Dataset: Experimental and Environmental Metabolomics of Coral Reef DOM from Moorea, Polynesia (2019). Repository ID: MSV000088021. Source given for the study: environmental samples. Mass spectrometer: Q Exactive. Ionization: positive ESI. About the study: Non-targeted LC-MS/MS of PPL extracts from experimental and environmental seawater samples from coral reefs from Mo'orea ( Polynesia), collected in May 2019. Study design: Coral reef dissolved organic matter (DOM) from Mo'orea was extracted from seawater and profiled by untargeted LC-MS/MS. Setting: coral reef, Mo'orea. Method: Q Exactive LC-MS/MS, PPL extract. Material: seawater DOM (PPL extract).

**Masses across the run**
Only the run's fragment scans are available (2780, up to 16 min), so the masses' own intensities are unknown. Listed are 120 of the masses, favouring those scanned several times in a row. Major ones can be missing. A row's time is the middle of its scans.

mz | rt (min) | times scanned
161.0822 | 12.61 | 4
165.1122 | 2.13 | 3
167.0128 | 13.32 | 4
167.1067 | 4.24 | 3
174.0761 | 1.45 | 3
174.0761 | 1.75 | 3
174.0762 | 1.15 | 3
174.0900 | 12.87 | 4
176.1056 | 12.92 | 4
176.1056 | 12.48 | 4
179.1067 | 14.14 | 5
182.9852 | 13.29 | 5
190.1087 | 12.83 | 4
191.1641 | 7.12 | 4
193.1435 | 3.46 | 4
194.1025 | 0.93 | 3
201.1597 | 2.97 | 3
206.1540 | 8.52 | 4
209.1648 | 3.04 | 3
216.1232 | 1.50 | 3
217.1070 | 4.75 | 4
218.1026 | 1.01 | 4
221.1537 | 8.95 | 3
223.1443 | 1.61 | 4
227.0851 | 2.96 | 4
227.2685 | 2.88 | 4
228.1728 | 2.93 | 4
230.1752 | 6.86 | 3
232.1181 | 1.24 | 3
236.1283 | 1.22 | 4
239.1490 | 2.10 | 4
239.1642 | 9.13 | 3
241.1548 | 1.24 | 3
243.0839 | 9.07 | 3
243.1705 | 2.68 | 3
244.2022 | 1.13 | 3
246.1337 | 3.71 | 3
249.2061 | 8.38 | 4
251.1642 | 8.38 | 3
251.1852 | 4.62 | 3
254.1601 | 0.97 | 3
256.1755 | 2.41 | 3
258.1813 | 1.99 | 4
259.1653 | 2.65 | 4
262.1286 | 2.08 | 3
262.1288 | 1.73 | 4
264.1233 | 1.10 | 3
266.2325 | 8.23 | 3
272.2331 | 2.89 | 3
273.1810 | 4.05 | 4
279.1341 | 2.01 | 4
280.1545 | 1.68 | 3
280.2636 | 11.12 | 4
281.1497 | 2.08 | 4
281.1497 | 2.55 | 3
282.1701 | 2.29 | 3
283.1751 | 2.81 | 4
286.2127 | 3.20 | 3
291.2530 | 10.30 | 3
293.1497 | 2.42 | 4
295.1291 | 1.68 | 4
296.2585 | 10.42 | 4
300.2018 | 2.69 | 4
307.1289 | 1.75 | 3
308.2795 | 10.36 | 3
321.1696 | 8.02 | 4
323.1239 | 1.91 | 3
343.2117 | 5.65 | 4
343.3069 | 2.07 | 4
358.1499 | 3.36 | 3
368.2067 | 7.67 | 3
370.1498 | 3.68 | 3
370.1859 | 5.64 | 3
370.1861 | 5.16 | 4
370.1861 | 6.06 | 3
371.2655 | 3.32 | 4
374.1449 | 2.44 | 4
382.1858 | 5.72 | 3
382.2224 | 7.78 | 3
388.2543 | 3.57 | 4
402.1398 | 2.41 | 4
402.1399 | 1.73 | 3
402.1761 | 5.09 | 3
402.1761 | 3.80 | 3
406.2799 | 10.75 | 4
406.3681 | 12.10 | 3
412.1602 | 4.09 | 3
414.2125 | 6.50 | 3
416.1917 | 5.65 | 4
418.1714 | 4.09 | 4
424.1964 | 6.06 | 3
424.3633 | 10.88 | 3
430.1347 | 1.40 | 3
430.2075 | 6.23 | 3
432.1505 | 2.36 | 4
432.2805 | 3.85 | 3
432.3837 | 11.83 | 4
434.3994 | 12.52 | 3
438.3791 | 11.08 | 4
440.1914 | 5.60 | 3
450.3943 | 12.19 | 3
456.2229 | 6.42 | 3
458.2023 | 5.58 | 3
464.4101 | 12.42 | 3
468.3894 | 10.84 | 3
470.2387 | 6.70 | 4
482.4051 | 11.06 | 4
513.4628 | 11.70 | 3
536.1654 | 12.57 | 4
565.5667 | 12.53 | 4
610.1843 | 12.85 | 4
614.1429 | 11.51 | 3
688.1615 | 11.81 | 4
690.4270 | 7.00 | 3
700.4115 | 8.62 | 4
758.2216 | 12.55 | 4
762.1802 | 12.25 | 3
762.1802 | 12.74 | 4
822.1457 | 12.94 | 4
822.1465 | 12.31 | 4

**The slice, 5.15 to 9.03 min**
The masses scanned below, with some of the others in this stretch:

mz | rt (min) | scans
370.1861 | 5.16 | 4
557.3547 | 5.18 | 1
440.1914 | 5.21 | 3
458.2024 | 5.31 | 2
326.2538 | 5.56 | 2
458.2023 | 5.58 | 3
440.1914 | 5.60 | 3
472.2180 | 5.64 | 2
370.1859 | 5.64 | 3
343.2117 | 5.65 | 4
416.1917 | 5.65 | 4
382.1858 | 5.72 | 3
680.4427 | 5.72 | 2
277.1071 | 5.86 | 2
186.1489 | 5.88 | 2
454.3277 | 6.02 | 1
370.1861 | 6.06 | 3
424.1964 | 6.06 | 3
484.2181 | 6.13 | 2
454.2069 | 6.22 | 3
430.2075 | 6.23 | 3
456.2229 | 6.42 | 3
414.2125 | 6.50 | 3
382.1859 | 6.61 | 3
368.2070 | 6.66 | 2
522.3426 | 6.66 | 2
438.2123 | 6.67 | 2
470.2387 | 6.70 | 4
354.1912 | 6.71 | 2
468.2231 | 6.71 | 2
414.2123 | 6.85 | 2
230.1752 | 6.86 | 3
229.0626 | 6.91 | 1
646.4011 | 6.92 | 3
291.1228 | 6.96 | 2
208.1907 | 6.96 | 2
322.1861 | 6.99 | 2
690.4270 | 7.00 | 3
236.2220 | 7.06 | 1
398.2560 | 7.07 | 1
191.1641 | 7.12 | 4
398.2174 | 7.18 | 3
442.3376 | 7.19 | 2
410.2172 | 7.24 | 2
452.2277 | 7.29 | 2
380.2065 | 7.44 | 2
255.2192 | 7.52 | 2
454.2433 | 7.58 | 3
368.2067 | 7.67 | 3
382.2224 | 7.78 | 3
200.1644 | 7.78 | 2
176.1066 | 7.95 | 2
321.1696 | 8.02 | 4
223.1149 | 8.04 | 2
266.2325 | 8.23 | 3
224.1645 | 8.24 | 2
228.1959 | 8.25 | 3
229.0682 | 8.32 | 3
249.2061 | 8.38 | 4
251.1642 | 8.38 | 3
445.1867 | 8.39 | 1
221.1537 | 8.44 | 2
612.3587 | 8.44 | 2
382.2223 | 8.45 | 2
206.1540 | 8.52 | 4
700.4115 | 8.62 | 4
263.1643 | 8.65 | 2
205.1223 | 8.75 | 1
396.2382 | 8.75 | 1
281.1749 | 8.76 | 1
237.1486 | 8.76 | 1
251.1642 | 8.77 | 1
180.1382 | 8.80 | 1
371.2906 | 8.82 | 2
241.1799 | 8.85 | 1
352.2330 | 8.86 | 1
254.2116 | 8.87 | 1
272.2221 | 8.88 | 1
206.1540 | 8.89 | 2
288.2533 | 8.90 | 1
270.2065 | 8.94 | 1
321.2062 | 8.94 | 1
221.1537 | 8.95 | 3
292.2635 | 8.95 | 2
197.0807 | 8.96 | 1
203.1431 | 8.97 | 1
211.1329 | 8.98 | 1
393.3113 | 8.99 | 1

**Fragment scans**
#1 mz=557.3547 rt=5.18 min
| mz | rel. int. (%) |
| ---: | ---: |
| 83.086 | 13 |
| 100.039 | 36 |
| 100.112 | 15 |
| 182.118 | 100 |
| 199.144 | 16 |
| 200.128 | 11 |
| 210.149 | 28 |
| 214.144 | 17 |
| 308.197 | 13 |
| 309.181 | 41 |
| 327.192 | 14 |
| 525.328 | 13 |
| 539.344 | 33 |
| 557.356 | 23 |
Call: Ion C27H49N4O8+, likely [M+H]+ of C27H48N4O8; structure open. (p = 0.99). Likely class: Fatty Acyls.
Peaks:
  m/z 83.086 C6H11+
  m/z 100.039 C4H6NO2+
  m/z 100.112 C6H14N+
  m/z 182.118 C10H16NO2+
  m/z 199.144 C10H19N2O2+
  m/z 200.128 C10H18NO3+
  m/z 210.149 C12H20NO2+
  m/z 214.144 C11H20NO3+
  m/z 308.197 C16H26N3O3+
  m/z 309.181 C16H25N2O4+
  m/z 327.192 C16H27N2O5+
  m/z 525.328 C26H45N4O7+
  m/z 539.344 C27H47N4O7+
  m/z 557.356 precursor
Candidates for C27H48N4O8 [M+H]+, with the chance of each:
  COC(=O)CCC(=O)NCCCCCCNC(=O)CCCCC(=O)NCCCCCCNC(=O)CCC(=O)O (in silico) 10%
  other 90%

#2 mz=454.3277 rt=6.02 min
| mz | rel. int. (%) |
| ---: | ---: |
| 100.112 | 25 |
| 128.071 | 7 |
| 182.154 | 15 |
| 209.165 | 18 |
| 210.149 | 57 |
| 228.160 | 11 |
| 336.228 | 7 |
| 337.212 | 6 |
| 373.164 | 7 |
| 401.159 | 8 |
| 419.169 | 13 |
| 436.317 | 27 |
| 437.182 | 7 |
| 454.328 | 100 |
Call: Ion C24H44N3O5+, likely [M+H]+ of C24H43N3O5; structure open. (p = 0.94).
Peaks:
  m/z 100.112 C6H14N+
  m/z 128.071 C6H10NO2+
  m/z 182.154 C11H20NO+
  m/z 209.165 C12H21N2O+
  m/z 210.149 C12H20NO2+
  m/z 228.160 C12H22NO3+
  m/z 336.228 C18H30N3O3+
  m/z 337.212 C18H29N2O4+
  m/z 436.317 C24H42N3O4+
  m/z 454.328 precursor

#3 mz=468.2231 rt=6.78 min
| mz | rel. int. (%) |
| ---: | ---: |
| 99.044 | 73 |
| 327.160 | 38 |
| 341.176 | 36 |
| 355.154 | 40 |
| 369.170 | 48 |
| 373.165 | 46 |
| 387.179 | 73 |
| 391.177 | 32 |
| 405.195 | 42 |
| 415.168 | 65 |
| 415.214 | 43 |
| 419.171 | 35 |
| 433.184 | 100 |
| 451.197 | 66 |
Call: Ion C23H34NO9+, likely [M+NH4]+ of C23H30O9; structure open. (p = 0.91).
Peaks:
  m/z 99.044 C5H7O2+
  m/z 327.160 C20H23O4+
  m/z 341.176 C21H25O4+
  m/z 355.154 C21H23O5+
  m/z 369.170 C22H25O5+
  m/z 373.165 C21H25O6+
  m/z 387.179 C22H27O6+
  m/z 419.171 C22H27O8+
  m/z 451.197 C23H31O9+

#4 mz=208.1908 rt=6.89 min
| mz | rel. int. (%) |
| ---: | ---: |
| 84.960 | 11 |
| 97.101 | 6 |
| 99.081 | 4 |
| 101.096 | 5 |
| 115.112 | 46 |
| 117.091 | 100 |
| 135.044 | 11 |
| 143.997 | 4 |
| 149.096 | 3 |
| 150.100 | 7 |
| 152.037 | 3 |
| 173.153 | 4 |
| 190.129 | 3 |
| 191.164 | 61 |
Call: Ion C10H26NO3+, likely [M+NH4]+ of C10H22O3; structure open.

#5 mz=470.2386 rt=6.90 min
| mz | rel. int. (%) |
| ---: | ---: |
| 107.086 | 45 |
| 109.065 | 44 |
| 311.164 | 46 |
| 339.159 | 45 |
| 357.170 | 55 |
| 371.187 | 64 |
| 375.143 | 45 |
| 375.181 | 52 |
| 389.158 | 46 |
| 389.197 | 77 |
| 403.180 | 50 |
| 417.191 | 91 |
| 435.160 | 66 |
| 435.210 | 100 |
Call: The ion is C23H36NO9+. (p = 1.00).
Peaks:
  m/z 107.086 C8H11+
  m/z 109.065 C7H9O+
  m/z 311.164 C20H23O3+
  m/z 339.159 C21H23O4+
  m/z 357.170 C21H25O5+
  m/z 371.187 C22H27O5+
  m/z 375.181 C21H27O6+
  m/z 389.197 C22H29O6+
  m/z 417.191 C23H29O7+

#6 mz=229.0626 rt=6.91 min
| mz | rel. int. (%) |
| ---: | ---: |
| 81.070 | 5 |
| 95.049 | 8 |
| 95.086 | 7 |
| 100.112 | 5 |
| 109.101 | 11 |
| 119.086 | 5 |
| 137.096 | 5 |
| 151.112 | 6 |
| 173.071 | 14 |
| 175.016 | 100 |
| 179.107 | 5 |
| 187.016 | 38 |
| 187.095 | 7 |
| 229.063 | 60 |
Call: Ranked ion formulas (unconfirmed): C10H14O4P+, score 0.21; C11H14ClO3+, score 0.12. Mass differences fit C3H6 to 187.016. Low-mass fragments fit 109.101 C8H13+, 95.086 C7H11+, 95.049 C6H7O+.

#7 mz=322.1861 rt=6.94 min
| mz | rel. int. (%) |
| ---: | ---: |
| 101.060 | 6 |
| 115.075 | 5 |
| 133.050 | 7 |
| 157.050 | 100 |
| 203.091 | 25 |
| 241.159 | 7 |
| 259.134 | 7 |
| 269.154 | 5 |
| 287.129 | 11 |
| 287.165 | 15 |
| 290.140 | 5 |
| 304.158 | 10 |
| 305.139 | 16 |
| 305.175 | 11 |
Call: Ion C14H28NO7+, likely [M+NH4]+ of C14H24O7; structure open. (p = 0.89).
Peaks:
  m/z 101.060 C5H9O2+
  m/z 115.075 C6H11O2+
  m/z 133.050 C5H9O4+
  m/z 157.050 C7H9O4+
  m/z 203.091 C9H15O5+

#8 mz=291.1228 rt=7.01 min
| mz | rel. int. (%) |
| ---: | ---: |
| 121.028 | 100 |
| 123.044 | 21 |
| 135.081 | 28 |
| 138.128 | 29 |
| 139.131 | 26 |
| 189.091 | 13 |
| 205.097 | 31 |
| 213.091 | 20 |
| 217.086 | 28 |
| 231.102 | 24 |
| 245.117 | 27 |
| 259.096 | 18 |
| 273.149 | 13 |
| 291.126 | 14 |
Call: Ion C16H19O5+, likely [M+H]+ of C16H18O5; structure open. (p = 0.84).
Peaks:
  m/z 121.028 C7H5O2+
  m/z 123.044 C7H7O2+
  m/z 135.081 C9H11O+
  m/z 189.091 C12H13O2+
  m/z 213.091 C14H13O2+
  m/z 217.086 C13H13O3+
  m/z 231.102 C14H15O3+
  m/z 245.117 C15H17O3+
  m/z 259.096 C15H15O4+
  m/z 291.126 precursor

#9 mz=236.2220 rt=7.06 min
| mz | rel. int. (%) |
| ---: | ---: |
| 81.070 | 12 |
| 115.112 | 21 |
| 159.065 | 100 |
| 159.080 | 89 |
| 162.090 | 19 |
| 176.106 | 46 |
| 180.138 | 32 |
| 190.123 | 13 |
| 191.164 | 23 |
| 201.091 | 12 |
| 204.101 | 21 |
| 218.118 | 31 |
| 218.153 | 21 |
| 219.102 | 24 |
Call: Mass differences fit C2H7N to 191.164.

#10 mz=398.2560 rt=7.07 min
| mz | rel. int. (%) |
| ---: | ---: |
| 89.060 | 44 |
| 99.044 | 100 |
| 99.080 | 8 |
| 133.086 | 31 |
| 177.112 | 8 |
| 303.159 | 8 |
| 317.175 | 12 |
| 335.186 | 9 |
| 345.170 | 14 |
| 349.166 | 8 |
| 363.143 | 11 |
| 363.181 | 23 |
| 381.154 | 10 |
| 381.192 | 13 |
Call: Low-mass fragments fit 133.086 C6H13O3+, 99.080 C6H11O+, 99.044 C5H7O2+, 89.060 C4H9O2+. Commonly read as 133.086 (polyethylene glycol unit), 89.060 (polyethylene glycol unit), though other structures fit.

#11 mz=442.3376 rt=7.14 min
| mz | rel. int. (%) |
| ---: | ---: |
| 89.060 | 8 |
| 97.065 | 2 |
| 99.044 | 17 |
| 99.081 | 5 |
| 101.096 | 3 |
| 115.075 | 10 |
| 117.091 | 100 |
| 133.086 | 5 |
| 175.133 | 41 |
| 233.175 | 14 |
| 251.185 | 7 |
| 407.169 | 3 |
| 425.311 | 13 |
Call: [M+NH4]+ of C21H44O8, probably PPG (7), CC(O)COC(C)COC(C)COC(C)COC(C)COC(C)COC(C)CO. (p = 0.74).
Peaks:
  m/z 89.060 C4H9O2+ (*COC(C)CO)
  m/z 99.044 C5H7O2+
  m/z 99.081 C6H11O+
  m/z 115.075 C6H11O2+
  m/z 117.091 C6H13O2+
  m/z 133.086 C6H13O3+
  m/z 175.133 C9H19O3+
  m/z 233.175 C12H25O4+
  m/z 251.185 C12H27O5+
  m/z 425.311 C21H45O8+
Candidates for C21H44O8 [M+NH4]+, with the chance of each:
  PPG (7), CC(O)COC(C)COC(C)COC(C)COC(C)COC(C)COC(C)CO 74%
  CC(O)COCC(C)OCC(C)OCC(C)OCC(C)OCC(C)OCC(C)O 4%
  other 22%

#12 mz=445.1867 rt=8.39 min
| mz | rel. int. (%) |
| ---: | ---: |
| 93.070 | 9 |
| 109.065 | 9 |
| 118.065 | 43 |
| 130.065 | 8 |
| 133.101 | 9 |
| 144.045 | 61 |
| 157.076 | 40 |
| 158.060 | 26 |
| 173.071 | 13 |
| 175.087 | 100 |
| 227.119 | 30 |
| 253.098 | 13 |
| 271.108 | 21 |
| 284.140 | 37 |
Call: Ranked ion formulas (unconfirmed): C25H25N4O4+, score 0.27. Low-mass fragments fit 157.076 C10H9N2+, 133.101 C10H13+, 130.065 C9H8N+, 118.065 C8H8N+, 109.065 C7H9O+, 93.070 C7H9+.

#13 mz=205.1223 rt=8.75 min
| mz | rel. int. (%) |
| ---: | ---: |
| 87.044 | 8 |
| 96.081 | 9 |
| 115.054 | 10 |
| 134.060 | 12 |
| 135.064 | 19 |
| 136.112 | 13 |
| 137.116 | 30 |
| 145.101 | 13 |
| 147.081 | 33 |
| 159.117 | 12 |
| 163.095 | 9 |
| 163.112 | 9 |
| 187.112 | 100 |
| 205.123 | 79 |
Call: The ion is C13H17O2+. (p = 0.99).
Peaks:
  m/z 87.044 C4H7O2+
  m/z 115.054 C9H7+
  m/z 145.101 C11H13+
  m/z 147.081 C10H11O+
  m/z 159.117 C12H15+
  m/z 163.112 C11H15O+
  m/z 187.112 C13H15O+
  m/z 205.123 precursor
Candidates for C13H16O2 [M+H]+, with the chance of each:
  2,6,8a-trimethyl-5,8-dihydro-4aH-naphthalene-1,4-dione, CC1=CCC2(C)C(=O)C(C)=CC(=O)C2C1 4%
  4-(3-oxo-1-butynyl)-3,5,5-trimethylcyclohex-2-en-1-one, CC(=O)C#CC1C(C)=CC(=O)CC1(C)C 4%
  5-acetyl-4a-methyl-3,4,5,6-tetrahydronaphthalen-2-one, CC(=O)C1CC=CC2=CC(=O)CCC21C 3%
  other 89%

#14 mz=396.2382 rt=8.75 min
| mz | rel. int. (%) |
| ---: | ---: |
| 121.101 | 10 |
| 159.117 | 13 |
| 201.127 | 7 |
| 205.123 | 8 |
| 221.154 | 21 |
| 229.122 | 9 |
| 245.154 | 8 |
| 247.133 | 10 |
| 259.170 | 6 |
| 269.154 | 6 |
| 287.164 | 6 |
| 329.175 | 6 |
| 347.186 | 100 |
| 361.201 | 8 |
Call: Ion C21H34NO6+, likely [M+NH4]+ of C21H30O6; structure open. (p = 0.99).
Peaks:
  m/z 121.101 C9H13+
  m/z 159.117 C12H15+
  m/z 201.127 C14H17O+
  m/z 205.123 C13H17O2+
  m/z 221.154 C14H21O2+
  m/z 245.154 C16H21O2+
  m/z 247.133 C15H19O3+
  m/z 259.170 C17H23O2+
  m/z 269.154 C18H21O2+
  m/z 287.164 C18H23O3+
  m/z 329.175 C20H25O4+
  m/z 347.186 C20H27O5+
  m/z 361.201 C21H29O5+

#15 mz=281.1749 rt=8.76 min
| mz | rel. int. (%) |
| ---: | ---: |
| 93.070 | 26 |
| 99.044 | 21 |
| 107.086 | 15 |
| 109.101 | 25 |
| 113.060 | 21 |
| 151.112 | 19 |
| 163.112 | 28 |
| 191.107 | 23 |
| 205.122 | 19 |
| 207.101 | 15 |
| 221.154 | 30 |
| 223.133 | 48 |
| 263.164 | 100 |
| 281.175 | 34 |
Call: Ion C16H25O4+, likely [M+H]+ of C16H24O4; structure open. (p = 0.76).
Peaks:
  m/z 93.070 C7H9+
  m/z 99.044 C5H7O2+
  m/z 107.086 C8H11+
  m/z 109.101 C8H13+
  m/z 113.060 C6H9O2+
  m/z 151.112 C10H15O+
  m/z 163.112 C11H15O+
  m/z 191.107 C12H15O2+
  m/z 205.122 C13H17O2+
  m/z 207.101 C12H15O3+
  m/z 221.154 C14H21O2+
  m/z 223.133 C13H19O3+
  m/z 263.164 C16H23O3+
  m/z 281.175 precursor

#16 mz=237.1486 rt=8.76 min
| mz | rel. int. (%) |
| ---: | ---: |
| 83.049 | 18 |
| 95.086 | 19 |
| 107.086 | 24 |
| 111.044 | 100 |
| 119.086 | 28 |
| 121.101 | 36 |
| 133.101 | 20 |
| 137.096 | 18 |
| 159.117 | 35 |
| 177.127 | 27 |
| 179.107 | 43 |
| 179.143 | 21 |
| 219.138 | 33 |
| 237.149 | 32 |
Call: Ion C14H21O3+, likely [M+H]+ of C14H20O3; structure open. (p = 0.84).
Peaks:
  m/z 83.049 C5H7O+
  m/z 95.086 C7H11+
  m/z 107.086 C8H11+
  m/z 111.044 C6H7O2+
  m/z 119.086 C9H11+
  m/z 121.101 C9H13+
  m/z 133.101 C10H13+
  m/z 137.096 C9H13O+
  m/z 159.117 C12H15+
  m/z 177.127 C12H17O+
  m/z 179.107 C11H15O2+
  m/z 179.143 C12H19O+
  m/z 219.138 C14H19O2+
  m/z 237.149 precursor

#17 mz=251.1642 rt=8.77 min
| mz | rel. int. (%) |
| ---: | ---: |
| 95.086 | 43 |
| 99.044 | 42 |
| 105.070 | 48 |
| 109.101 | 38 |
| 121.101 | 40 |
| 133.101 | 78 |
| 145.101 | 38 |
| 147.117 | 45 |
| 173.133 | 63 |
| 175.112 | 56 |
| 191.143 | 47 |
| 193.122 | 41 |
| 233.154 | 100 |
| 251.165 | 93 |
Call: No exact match. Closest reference: Walleminone, C=C1CC(O)C(O)C(C)C(=O)CC2C1CC2(C)C ([M+H-H2O]+ 235.1693), shifted by +15.9949 (+O). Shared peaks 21, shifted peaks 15. Ion formula C15H23O3+. Suggests an extra oxygen (hydroxylated or oxidized form). The formula is firmer than the structure.
Peaks:
  m/z 95.086 C7H11+
  m/z 99.044 C5H7O2+
  m/z 105.070 C8H9+
  m/z 109.101 C8H13+
  m/z 121.101 C9H13+
  m/z 133.101 C10H13+
  m/z 145.101 C11H13+
  m/z 147.117 C11H15+
  m/z 173.133 C13H17+
  m/z 175.112 C12H15O+
  m/z 191.143 C13H19O+
  m/z 193.122 C12H17O2+
  m/z 233.154 C15H21O2+
  m/z 251.165 precursor

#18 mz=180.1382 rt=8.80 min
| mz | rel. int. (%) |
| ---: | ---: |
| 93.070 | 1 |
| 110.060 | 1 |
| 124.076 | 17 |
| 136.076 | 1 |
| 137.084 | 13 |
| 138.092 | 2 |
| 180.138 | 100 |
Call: The ion is C11H18NO+. (p = 1.00).
Peaks:
  m/z 110.060 C6H8NO+
  m/z 124.076 C7H10NO+
  m/z 136.076 C8H10NO+
  m/z 137.084 C8H11NO+•
  m/z 138.092 C8H12NO+
  m/z 180.138 precursor

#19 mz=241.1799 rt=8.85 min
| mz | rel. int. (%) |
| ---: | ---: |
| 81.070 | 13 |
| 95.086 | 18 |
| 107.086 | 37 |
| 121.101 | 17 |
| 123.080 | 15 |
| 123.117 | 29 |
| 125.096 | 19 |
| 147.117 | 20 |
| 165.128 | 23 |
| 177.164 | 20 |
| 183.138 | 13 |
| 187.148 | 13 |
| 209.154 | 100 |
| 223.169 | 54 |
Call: Ion C14H25O3+, likely [M+H]+ of C14H24O3; structure open. (p = 0.87).
Peaks:
  m/z 81.070 C6H9+
  m/z 95.086 C7H11+
  m/z 107.086 C8H11+
  m/z 121.101 C9H13+
  m/z 123.080 C8H11O+
  m/z 123.117 C9H15+
  m/z 125.096 C8H13O+
  m/z 147.117 C11H15+
  m/z 165.128 C11H17O+
  m/z 177.164 C13H21+
  m/z 183.138 C11H19O2+
  m/z 187.148 C14H19+
  m/z 209.154 C13H21O2+
  m/z 223.169 C14H23O2+

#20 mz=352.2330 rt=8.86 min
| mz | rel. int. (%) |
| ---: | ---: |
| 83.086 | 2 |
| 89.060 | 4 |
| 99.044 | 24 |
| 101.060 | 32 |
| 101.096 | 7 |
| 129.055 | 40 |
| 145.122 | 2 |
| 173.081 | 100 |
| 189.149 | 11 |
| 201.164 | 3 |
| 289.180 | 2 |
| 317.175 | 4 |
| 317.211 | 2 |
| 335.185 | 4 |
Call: Ion C16H34NO7+, likely [M+NH4]+ of C16H30O7; structure open. (p = 0.97).
Peaks:
  m/z 89.060 C4H9O2+
  m/z 99.044 C5H7O2+
  m/z 101.060 C5H9O2+
  m/z 101.096 C6H13O+
  m/z 129.055 C6H9O3+
  m/z 173.081 C8H13O4+
  m/z 189.149 C10H21O3+
Candidates for C16H30O7 [M+NH4]+, with the chance of each:
  CCCCOCCOCCOCCOC(=O)CCCC(=O)OC (in silico) 18%
  other 82%

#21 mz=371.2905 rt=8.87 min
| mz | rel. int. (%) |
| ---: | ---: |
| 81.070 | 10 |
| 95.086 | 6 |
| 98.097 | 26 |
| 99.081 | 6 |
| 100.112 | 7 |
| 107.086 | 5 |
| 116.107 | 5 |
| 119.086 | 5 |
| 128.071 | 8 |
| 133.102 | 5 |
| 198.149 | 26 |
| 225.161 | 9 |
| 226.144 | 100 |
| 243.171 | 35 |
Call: The ion is C20H39N2O4+. (p = 0.96).
Peaks:
  m/z 81.070 C6H9+
  m/z 95.086 C7H11+
  m/z 98.097 C6H12N+
  m/z 99.081 C6H11O+
  m/z 100.112 C6H14N+
  m/z 107.086 C8H11+
  m/z 116.107 C6H14NO+
  m/z 119.086 C9H11+
  m/z 128.071 C6H10NO2+
  m/z 133.102 C10H13+
  m/z 198.149 C11H20NO2+
  m/z 225.161 C12H21N2O2+
  m/z 226.144 C12H20NO3+
  m/z 243.171 C12H23N2O3+

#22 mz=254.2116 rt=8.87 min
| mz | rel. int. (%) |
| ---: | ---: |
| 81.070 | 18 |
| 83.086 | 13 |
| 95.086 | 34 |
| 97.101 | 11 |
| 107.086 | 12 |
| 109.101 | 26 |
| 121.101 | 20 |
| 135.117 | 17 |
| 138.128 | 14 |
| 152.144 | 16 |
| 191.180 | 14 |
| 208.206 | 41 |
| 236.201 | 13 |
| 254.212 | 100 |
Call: The ion is C15H28NO2+. (p = 0.99).
Peaks:
  m/z 81.070 C6H9+
  m/z 83.086 C6H11+
  m/z 95.086 C7H11+
  m/z 97.101 C7H13+
  m/z 107.086 C8H11+
  m/z 109.101 C8H13+
  m/z 121.101 C9H13+
  m/z 135.117 C10H15+
  m/z 138.128 C9H16N+
  m/z 152.144 C10H18N+
  m/z 191.180 C14H23+
  m/z 208.206 C14H26N+
  m/z 236.201 C15H26NO+
  m/z 254.212 precursor

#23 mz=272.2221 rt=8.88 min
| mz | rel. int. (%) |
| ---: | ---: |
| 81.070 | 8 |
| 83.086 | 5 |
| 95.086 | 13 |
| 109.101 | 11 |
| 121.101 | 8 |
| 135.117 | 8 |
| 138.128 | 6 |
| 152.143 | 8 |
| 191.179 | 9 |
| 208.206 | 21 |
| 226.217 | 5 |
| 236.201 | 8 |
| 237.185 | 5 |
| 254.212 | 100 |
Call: Ion C15H30NO3+, likely [M+H]+ of C15H29NO3; structure open. (p = 0.98).
Peaks:
  m/z 81.070 C6H9+
  m/z 83.086 C6H11+
  m/z 95.086 C7H11+
  m/z 109.101 C8H13+
  m/z 121.101 C9H13+
  m/z 135.117 C10H15+
  m/z 138.128 C9H16N+
  m/z 152.143 C10H18N+
  m/z 191.179 C14H23+
  m/z 208.206 C14H26N+
  m/z 226.217 C14H28NO+
  m/z 236.201 C15H26NO+
  m/z 237.185 C15H25O2+
  m/z 254.212 C15H28NO2+
Candidates for C15H29NO3 [M+H]+, with the chance of each:
  15-amino-15-oxopentadecanoic acid, NC(=O)CCCCCCCCCCCCCC(=O)O (in silico) 16%
  other 84%

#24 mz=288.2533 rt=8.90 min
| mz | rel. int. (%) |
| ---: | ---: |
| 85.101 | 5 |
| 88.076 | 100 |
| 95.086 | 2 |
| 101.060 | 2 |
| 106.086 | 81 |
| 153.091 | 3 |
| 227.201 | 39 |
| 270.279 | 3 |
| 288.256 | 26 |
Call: Level 2: Lauryl diethanolamide | C16H33NO3 | [M+H]+ | C(CC)CCCCCCCCC(=O)N(CCO)CCO Branching and double-bond position are not determined by this spectrum.
Peaks:
  m/z 85.101 C6H13+
  m/z 88.076 C4H10NO+
  m/z 95.086 C7H11+
  m/z 106.086 C4H12NO2+
  m/z 227.201 C14H27O2+
  m/z 288.256 precursor

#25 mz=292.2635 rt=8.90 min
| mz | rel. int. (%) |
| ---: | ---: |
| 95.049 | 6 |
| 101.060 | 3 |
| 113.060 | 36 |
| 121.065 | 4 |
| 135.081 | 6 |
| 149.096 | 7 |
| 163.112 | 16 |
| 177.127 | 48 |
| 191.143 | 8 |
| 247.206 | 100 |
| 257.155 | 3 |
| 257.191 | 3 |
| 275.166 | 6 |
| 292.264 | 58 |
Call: The ion is C19H34NO+. (p = 1.00). Likely class: Benzene and substituted derivatives.
Peaks:
  m/z 95.049 C6H7O+
  m/z 135.081 C9H11O+
  m/z 149.096 C10H13O+
  m/z 163.112 C11H15O+
  m/z 177.127 C12H17O+
  m/z 191.143 C13H19O+
  m/z 247.206 C17H27O+
  m/z 292.264 precursor

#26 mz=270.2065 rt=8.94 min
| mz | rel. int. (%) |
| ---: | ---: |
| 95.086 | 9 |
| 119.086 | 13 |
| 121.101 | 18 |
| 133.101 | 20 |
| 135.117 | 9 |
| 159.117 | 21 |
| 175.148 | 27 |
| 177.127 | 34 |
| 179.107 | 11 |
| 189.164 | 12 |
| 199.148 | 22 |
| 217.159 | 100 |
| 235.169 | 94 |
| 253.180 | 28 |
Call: Ion C15H28NO3+, likely [M+NH4]+ of C15H24O3; structure open. (p = 1.00).
Peaks:
  m/z 95.086 C7H11+
  m/z 119.086 C9H11+
  m/z 121.101 C9H13+
  m/z 133.101 C10H13+
  m/z 135.117 C10H15+
  m/z 159.117 C12H15+
  m/z 175.148 C13H19+
  m/z 177.127 C12H17O+
  m/z 189.164 C14H21+
  m/z 199.148 C15H19+
  m/z 217.159 C15H21O+
  m/z 235.169 C15H23O2+
  m/z 253.180 C15H25O3+

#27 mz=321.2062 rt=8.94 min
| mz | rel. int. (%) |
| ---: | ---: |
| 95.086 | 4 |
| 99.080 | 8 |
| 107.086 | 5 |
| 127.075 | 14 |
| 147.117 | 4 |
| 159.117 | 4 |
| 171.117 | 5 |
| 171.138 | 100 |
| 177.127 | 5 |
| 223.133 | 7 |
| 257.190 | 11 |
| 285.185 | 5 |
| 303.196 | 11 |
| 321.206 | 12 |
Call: The ion is C19H29O4+. (p = 0.99).
Peaks:
  m/z 95.086 C7H11+
  m/z 99.080 C6H11O+
  m/z 107.086 C8H11+
  m/z 127.075 C7H11O2+
  m/z 147.117 C11H15+
  m/z 159.117 C12H15+
  m/z 171.117 C13H15+
  m/z 171.138 C10H19O2+
  m/z 177.127 C12H17O+
  m/z 223.133 C13H19O3+
  m/z 257.190 C18H25O+
  m/z 285.185 C19H25O2+
  m/z 303.196 C19H27O3+
  m/z 321.206 precursor

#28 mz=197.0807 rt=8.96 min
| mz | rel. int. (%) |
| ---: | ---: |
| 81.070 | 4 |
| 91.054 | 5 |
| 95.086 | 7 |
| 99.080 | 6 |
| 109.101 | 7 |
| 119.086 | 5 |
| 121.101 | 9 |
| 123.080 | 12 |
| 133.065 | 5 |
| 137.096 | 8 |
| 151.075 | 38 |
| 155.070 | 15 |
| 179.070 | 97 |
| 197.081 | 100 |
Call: [M+H]+ of C10H12O4: Xanthoxylin, COc1cc(O)c(C(C)=O)c(OC)c1, or an isomer much like it. (p = 0.99).
Peaks:
  m/z 91.054 C7H7+
  m/z 95.086 C7H11+
  m/z 99.080 C6H11O+
  m/z 109.101 C8H13+
  m/z 119.086 C9H11+
  m/z 123.080 C8H11O+
  m/z 133.065 C9H9O+
  m/z 151.075 C9H11O2+
  m/z 155.070 C8H11O3+
  m/z 179.070 C10H11O3+
  m/z 197.081 precursor
Candidates for C10H12O4 [M+H]+, with the chance of each:
  Xanthoxylin, COc1cc(O)c(C(C)=O)c(OC)c1 10%
  other 90%

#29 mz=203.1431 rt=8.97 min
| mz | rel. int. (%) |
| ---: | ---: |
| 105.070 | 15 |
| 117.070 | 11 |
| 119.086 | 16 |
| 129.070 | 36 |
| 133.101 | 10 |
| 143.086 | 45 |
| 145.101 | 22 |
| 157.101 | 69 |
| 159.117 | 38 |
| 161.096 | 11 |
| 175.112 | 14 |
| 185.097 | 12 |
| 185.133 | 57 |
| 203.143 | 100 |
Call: The ion is C14H19O+. (p = 1.00).
Peaks:
  m/z 105.070 C8H9+
  m/z 117.070 C9H9+
  m/z 119.086 C9H11+
  m/z 129.070 C10H9+
  m/z 133.101 C10H13+
  m/z 143.086 C11H11+
  m/z 145.101 C11H13+
  m/z 157.101 C12H13+
  m/z 159.117 C12H15+
  m/z 161.096 C11H13O+
  m/z 175.112 C12H15O+
  m/z 185.133 C14H17+
  m/z 203.143 precursor

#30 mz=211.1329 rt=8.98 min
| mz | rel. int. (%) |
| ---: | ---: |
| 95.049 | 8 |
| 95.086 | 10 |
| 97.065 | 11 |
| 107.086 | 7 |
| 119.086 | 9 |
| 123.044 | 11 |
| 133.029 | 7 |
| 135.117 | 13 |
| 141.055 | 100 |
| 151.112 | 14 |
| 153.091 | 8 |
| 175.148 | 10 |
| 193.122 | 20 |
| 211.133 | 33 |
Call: The ion is C12H19O3+. (p = 1.00).
Peaks:
  m/z 95.049 C6H7O+
  m/z 95.086 C7H11+
  m/z 97.065 C6H9O+
  m/z 107.086 C8H11+
  m/z 119.086 C9H11+
  m/z 123.044 C7H7O2+
  m/z 135.117 C10H15+
  m/z 141.055 C7H9O3+
  m/z 151.112 C10H15O+
  m/z 153.091 C9H13O2+
  m/z 193.122 C12H17O2+
  m/z 211.133 precursor

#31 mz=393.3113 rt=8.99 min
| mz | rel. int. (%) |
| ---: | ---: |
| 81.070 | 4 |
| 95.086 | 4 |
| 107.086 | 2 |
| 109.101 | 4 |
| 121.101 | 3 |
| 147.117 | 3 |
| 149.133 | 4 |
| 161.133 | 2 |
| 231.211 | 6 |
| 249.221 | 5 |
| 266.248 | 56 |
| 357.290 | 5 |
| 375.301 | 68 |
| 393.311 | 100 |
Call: The ion is C23H41N2O3+. (p = 0.94).
Peaks:
  m/z 81.070 C6H9+
  m/z 95.086 C7H11+
  m/z 109.101 C8H13+
  m/z 147.117 C11H15+
  m/z 149.133 C11H17+
  m/z 231.211 C17H27+
  m/z 249.221 C17H29O+
  m/z 266.248 C17H32NO+
  m/z 357.290 C23H37N2O+
  m/z 375.301 C23H39N2O2+
  m/z 393.311 precursor

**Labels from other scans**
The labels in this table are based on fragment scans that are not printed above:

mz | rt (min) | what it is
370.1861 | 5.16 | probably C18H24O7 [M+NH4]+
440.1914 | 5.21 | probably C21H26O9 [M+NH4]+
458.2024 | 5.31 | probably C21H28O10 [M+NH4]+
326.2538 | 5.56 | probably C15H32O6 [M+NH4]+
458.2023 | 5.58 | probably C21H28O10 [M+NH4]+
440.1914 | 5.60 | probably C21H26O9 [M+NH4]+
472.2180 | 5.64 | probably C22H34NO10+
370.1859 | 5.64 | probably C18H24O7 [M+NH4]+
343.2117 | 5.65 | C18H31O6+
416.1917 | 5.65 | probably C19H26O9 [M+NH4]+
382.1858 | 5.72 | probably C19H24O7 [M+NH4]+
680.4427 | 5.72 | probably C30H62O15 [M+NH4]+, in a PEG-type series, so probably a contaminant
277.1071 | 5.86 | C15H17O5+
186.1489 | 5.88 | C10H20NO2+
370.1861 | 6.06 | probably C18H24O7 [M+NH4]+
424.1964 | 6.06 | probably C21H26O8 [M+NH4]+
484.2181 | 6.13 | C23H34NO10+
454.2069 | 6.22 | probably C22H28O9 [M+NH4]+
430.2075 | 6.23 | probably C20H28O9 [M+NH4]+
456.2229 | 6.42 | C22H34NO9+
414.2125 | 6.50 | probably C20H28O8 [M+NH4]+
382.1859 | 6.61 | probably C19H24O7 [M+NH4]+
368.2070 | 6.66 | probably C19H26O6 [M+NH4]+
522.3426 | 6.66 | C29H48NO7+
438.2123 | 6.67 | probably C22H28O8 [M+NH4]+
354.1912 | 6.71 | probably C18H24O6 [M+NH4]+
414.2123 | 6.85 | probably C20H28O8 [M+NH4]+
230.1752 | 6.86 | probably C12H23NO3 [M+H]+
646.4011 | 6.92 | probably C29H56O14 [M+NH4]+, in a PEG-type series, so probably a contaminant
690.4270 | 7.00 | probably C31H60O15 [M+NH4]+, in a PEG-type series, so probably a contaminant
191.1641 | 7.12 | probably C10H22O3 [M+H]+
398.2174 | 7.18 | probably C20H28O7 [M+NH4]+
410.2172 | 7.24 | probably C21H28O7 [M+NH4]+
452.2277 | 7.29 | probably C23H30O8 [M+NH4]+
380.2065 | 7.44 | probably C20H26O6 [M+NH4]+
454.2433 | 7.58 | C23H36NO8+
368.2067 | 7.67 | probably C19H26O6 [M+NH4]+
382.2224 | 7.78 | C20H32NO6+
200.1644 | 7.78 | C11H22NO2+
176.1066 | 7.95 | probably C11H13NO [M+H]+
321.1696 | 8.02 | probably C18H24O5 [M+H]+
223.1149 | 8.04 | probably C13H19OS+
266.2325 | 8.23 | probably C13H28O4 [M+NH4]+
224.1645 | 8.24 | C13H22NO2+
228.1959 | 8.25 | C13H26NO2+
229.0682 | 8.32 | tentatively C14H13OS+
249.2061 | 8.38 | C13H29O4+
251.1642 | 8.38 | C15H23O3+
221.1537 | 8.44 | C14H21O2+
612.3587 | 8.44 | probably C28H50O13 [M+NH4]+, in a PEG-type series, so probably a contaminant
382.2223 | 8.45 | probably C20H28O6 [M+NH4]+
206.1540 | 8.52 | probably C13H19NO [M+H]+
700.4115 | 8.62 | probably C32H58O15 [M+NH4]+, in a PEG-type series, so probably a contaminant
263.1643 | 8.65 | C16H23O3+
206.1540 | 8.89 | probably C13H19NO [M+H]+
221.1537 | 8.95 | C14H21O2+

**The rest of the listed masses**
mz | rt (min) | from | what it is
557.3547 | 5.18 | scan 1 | probably C27H48N4O8 [M+H]+
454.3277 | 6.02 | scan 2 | probably C24H43N3O5 [M+H]+
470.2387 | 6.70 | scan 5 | C23H36NO9+
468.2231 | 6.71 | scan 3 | probably C23H30O9 [M+NH4]+
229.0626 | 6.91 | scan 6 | unknown
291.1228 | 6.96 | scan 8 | probably C16H18O5 [M+H]+
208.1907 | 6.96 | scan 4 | probably C10H22O3 [M+NH4]+
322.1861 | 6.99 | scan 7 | probably C14H24O7 [M+NH4]+
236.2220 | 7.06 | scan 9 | unknown
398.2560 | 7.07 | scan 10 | unknown
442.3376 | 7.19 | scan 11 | likely PPG (7), C21H44O8 [M+NH4]+, usually a lab contaminant
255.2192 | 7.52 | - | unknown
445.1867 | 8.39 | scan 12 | unknown
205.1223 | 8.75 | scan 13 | C13H17O2+
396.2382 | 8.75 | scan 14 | probably C21H30O6 [M+NH4]+
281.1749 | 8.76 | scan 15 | probably C16H24O4 [M+H]+
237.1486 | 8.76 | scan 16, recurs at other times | probably C14H20O3 [M+H]+ (perhaps background, or a peak's tail)
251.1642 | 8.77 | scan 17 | C15H23O3+
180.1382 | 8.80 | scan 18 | C11H18NO+
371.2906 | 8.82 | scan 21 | C20H39N2O4+
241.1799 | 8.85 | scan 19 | probably C14H24O3 [M+H]+
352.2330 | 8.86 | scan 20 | probably C16H30O7 [M+NH4]+
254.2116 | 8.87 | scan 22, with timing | probably [M+H-H2O]+ of the molecule that gives 272.2221 (C15H29NO3)
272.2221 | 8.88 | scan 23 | probably C15H29NO3 [M+H]+
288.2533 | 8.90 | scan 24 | putatively Lauryl diethanolamide or an isomer, C16H33NO3 [M+H]+, usually a lab contaminant
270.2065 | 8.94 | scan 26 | probably C15H24O3 [M+NH4]+
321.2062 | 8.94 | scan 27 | C19H29O4+
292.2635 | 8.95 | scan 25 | C19H34NO+
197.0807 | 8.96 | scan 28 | Xanthoxylin or an isomer, C10H12O4 [M+H]+
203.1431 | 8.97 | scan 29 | C14H19O+
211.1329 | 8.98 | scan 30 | C12H19O3+
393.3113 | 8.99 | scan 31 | C23H41N2O3+

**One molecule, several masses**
- At 8.88 min, 2 masses probably come from one molecule, C15H29NO3: 272.2221 [M+H]+ and 254.2116 [M+H-H2O]+.